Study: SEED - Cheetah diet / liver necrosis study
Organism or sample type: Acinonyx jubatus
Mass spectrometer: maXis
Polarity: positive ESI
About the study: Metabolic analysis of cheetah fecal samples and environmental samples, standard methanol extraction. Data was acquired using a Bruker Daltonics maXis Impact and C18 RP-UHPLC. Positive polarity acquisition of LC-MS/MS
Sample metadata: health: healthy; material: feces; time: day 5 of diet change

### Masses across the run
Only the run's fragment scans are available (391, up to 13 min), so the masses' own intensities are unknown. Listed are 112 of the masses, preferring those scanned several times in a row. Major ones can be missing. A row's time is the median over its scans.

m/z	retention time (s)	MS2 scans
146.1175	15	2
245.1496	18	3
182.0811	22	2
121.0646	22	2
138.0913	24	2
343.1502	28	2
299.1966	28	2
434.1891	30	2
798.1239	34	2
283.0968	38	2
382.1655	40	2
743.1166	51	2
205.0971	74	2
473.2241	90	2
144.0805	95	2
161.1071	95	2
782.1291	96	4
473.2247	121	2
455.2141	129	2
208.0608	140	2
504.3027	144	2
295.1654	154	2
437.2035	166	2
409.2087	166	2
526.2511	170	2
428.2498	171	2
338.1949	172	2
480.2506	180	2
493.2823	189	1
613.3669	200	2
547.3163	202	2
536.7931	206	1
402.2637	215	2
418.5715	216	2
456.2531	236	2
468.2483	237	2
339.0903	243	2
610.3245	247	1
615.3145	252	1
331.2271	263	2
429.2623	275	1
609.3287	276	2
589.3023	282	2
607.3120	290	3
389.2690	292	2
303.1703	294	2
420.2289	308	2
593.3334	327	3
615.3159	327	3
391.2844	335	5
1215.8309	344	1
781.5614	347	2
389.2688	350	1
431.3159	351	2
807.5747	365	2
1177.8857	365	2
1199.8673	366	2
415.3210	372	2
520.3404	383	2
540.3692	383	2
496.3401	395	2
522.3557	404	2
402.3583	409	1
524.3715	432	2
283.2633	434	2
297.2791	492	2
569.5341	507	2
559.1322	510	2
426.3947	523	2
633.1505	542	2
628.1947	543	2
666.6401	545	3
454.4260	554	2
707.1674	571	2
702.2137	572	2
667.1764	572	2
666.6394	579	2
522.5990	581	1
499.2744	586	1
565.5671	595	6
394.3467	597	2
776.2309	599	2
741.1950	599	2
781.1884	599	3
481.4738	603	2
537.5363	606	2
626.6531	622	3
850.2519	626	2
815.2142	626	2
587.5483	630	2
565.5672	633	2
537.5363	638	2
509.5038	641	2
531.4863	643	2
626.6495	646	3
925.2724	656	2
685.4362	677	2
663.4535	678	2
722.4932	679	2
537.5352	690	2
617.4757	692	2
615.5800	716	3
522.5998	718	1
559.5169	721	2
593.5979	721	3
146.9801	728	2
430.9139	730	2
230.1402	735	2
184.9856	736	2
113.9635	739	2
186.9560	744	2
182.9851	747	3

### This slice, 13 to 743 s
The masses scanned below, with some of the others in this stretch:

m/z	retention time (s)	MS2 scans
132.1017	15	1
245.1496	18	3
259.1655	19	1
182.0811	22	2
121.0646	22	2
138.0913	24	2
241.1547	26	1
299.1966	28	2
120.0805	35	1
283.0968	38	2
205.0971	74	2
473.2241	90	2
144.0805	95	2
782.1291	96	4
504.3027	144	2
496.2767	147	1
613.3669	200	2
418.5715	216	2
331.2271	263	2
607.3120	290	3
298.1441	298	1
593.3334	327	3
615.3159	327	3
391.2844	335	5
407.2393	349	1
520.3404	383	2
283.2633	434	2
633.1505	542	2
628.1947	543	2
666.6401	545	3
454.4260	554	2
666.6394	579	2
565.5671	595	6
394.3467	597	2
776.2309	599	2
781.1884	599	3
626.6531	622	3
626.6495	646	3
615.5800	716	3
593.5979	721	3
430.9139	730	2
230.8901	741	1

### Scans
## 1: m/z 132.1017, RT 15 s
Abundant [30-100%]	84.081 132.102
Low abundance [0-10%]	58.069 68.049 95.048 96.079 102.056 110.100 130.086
Ion formula C6H14NO2+; adduct and structure open. (p = 0.99).
Annotated peaks:
132.102: precursor
84.081: C5H10N+ (loss of CH4O2)
68.049: C4H6N+
Ranked candidates for C6H13NO2 [M+H]+:
4-(2-Hydroxyethyl)morpholine, OCCN1CCOCC1 0.12
[1-(hydroxymethyl)pyrrolidin-1-ium-1-yl]methanolate, [O-]C[N+]1(CO)CCCC1 0.07
other 0.81

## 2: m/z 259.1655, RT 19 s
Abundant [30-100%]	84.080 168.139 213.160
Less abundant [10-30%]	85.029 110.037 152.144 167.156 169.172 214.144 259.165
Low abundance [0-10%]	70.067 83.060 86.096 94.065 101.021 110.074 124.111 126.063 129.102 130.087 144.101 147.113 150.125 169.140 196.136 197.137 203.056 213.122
Ion C12H23N2O4+, likely [M+H]+ of C12H22N2O4; structure open. (p = 0.92).
Annotated peaks:
259.165: precursor
214.144: C11H20NO3+ (loss of CH3NO)
213.160: C11H21N2O2+ (loss of CH2O2)
213.122: C10H17N2O3+ (loss of C2H6O)
168.139: C10H18NO+ (loss of C2H5NO3)
152.144: C10H18N+
147.113: C6H15N2O2+
144.101: C7H14NO2+
130.087: C6H12NO2+
129.102: C6H13N2O+
124.111: C8H14N+
110.037: C6H6O2+•
85.029: C4H5O2+
84.080: C5H10N+
83.060: C4H7N2+

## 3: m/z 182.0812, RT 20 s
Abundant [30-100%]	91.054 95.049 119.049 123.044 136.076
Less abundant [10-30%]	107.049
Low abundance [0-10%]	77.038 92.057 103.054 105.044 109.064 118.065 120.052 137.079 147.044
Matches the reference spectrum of Tyrosine. Formula C9H11NO3, ion [M+H]+, structure NC(Cc1ccc(O)cc1)C(=O)O.
Annotated peaks:
147.044: C9H7O2+ (loss of H2O + NH3)
136.076: C8H10NO+ tyrosine immonium
123.044: C7H7O2+ (loss of C2H5NO)
119.049: C8H7O+ (loss of CH5NO2)
118.065: C8H8N+ (loss of CH2O2 + H2O)
109.064: C7H9O+ (piece *Cc1ccc(O)cc1)
107.049: C7H7O+ hydroxybenzyl
103.054: C8H7+ (loss of CH5NO3)
95.049: C6H7O+ (piece *c1ccc(O)cc1)
91.054: C7H7+ benzyl/tropylium
77.038: C6H5+ phenyl

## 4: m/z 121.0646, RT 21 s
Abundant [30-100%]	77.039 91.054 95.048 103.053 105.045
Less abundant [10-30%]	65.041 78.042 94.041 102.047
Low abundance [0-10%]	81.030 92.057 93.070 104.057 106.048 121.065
Ion formula C8H9O+; adduct and structure open. (p = 1.00).
Annotated peaks:
121.065: precursor
103.053: C8H7+ (loss of H2O)
102.047: C8H6+•
95.048: C6H7O+ (loss of C2H2)
94.041: C6H6O+•
93.070: C7H9+ (loss of CO)
91.054: C7H7+ (loss of CH2O)
77.039: C6H5+ (loss of C2H4O)

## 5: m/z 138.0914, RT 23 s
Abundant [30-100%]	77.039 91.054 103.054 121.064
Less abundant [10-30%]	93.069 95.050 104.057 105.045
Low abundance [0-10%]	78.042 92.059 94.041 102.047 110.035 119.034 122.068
Neutral formula C8H11NO ([M+H]+); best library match Tyramine, SMILES NCCc1ccc(O)cc1. Could also be m-Tyramine (NCCc1cccc(O)c1).
Annotated peaks:
121.064: C8H9O+ (loss of NH3)
103.054: C8H7+ (loss of H2O + NH3)
95.050: C6H7O+ (loss of C2H5N)
93.069: C7H9+ (loss of CH3NO)
91.054: C7H7+ (loss of CH5NO)
77.039: C6H5+ (loss of C2H7NO)

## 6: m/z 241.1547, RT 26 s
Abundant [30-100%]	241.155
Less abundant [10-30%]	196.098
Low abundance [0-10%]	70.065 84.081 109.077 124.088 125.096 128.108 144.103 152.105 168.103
Ion formula C12H21N2O3+; adduct and structure open. (p = 0.95).
Annotated peaks:
241.155: precursor
196.098: C10H14NO3+ (loss of C2H7N)
168.103: C9H14NO2+ (loss of C3H7NO)
144.103: C7H14NO2+ (loss of C5H7NO)
125.096: C8H13O+
109.077: C6H9N2+
84.081: C5H10N+
70.065: C4H8N+

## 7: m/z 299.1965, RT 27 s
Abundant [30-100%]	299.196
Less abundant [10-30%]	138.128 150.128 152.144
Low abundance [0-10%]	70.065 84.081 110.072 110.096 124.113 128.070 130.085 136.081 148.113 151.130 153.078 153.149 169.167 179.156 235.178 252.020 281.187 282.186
Ion C15H27N2O4+, likely [M+H]+ of C15H26N2O4; structure open. (p = 0.96).
Annotated peaks:
299.196: precursor
152.144: C10H18N+
150.128: C10H16N+
138.128: C9H16N+
128.070: C6H10NO2+
110.096: C7H12N+
84.081: C5H10N+
70.065: C4H8N+
Ranked candidates for C15H26N2O4 [M+H]+:
O=C(O)CCC(O)C(=O)NCC1CCCN2CCCCC12 (in silico) 0.16
O=C(CC(O)CO)C(=O)NCC1CCCN2CCCCC12 (in silico) 0.03
other 0.81

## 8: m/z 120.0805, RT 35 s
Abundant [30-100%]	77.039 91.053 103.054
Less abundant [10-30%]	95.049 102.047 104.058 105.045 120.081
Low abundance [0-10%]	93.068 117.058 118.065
Ion formula C8H10N+; adduct and structure open. (p = 1.00).
Annotated peaks:
120.081: precursor
103.054: C8H7+ (loss of NH3)
102.047: C8H6+•
91.053: C7H7+ (loss of CH3N)
77.039: C6H5+ (loss of C2H5N)

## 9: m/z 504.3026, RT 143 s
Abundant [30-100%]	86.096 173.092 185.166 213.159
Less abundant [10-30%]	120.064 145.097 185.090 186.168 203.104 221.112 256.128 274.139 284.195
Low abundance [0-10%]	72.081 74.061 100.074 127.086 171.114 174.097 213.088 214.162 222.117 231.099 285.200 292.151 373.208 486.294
Ion C22H42N5O8+, likely [M+H]+ of C22H41N5O8; structure open. (p = 0.98).
Annotated peaks:
274.139: C11H20N3O5+
256.128: C11H18N3O4+
221.112: C8H17N2O5+
213.159: C11H21N2O2+
213.088: C9H13N2O4+
203.104: C11H13N3O+•
185.090: C6H11N5O2+•
173.092: C7H13N2O3+
145.097: C6H13N2O2+
86.096: C5H12N+
72.081: C4H10N+

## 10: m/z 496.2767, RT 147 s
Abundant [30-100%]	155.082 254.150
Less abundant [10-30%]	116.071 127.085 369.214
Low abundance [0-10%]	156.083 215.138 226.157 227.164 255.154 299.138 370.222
Ion formula probably C23H38N5O7+. This ion alone may not settle the call. (p = 0.59).
Annotated peaks:
254.150: C12H20N3O3+
227.164: C13H23O3+
215.138: C10H19N2O3+
155.082: C7H11N2O2+
116.071: C5H10NO2+

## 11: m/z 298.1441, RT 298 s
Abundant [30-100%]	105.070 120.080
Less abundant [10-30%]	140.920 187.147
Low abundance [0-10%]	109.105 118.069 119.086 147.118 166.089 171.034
Ion C18H20NO3+, likely [M+H]+ of C18H19NO3; structure open. (p = 0.71).
Annotated peaks:
120.080: C8H10N+
119.086: C9H11+
105.070: C8H9+

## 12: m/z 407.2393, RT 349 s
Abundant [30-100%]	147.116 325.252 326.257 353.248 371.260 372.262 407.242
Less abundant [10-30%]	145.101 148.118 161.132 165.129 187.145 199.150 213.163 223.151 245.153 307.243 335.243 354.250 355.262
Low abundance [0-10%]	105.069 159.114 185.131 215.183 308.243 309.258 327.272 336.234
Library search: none. No confident formula. Small ions: 161.132 C12H17+, 145.101 C11H13+.

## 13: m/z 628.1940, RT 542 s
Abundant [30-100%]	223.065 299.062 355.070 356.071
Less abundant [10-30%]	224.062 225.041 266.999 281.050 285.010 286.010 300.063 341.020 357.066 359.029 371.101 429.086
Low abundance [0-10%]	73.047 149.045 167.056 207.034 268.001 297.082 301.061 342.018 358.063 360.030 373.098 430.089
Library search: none. No confident formula. Small ions: 167.056 C6H7N4O2+, 149.045 C5H9O5+.

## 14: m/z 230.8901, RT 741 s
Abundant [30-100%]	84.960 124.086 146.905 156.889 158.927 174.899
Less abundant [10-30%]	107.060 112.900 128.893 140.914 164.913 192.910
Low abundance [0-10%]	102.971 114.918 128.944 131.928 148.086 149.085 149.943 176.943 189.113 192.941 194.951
Likely inorganic or metal-containing ion. (p = 0.80)

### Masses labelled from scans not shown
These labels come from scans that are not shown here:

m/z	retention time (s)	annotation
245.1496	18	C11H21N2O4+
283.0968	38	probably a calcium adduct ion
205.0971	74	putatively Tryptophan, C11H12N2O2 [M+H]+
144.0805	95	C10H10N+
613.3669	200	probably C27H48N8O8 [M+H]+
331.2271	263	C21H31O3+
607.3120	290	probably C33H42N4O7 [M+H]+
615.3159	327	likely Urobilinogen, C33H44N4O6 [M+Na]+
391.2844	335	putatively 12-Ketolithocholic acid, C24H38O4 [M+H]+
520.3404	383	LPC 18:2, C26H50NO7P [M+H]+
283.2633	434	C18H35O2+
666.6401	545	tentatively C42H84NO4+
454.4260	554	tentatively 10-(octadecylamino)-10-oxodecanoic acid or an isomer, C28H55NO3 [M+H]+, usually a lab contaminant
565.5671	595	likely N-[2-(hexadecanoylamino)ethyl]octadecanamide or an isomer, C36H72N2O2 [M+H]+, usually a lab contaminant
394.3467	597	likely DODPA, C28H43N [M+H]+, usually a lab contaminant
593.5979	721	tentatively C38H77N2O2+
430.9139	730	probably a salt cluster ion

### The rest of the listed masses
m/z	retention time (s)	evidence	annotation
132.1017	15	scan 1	C6H14NO2+
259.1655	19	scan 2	probably C12H22N2O4 [M+H]+
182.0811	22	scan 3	putatively Tyrosine, C9H11NO3 [M+H]+
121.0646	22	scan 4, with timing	probably [M+H-NH3]+ of the molecule that gives 138.0913 (putatively Tyramine or an isomer)
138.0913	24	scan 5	putatively Tyramine or an isomer, C8H11NO [M+H]+
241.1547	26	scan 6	C12H21N2O3+
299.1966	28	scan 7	probably C15H26N2O4 [M+H]+
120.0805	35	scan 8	C8H10N+
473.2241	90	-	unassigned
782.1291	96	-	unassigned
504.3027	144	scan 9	probably C22H41N5O8 [M+H]+
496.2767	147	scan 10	tentatively C23H38N5O7+
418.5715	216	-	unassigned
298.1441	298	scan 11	probably C18H19NO3 [M+H]+
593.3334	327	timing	probably [M+H]+ of the molecule that gives 615.3159 (likely Urobilinogen)
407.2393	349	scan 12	unassigned
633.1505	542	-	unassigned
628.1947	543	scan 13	unassigned
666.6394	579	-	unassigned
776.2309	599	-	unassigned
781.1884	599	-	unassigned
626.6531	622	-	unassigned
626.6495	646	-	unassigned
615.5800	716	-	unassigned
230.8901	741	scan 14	probably an inorganic or metal-containing ion

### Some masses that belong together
- At 24 s, 2 masses probably come from one molecule, putatively Tyramine or an isomer (C8H11NO): 138.0913 [M+H]+ and 121.0646 [M+H-NH3]+.
- At 327 s, 2 masses probably come from one molecule, likely Urobilinogen (C33H44N4O6): 615.3159 [M+Na]+ and 593.3334 [M+H]+.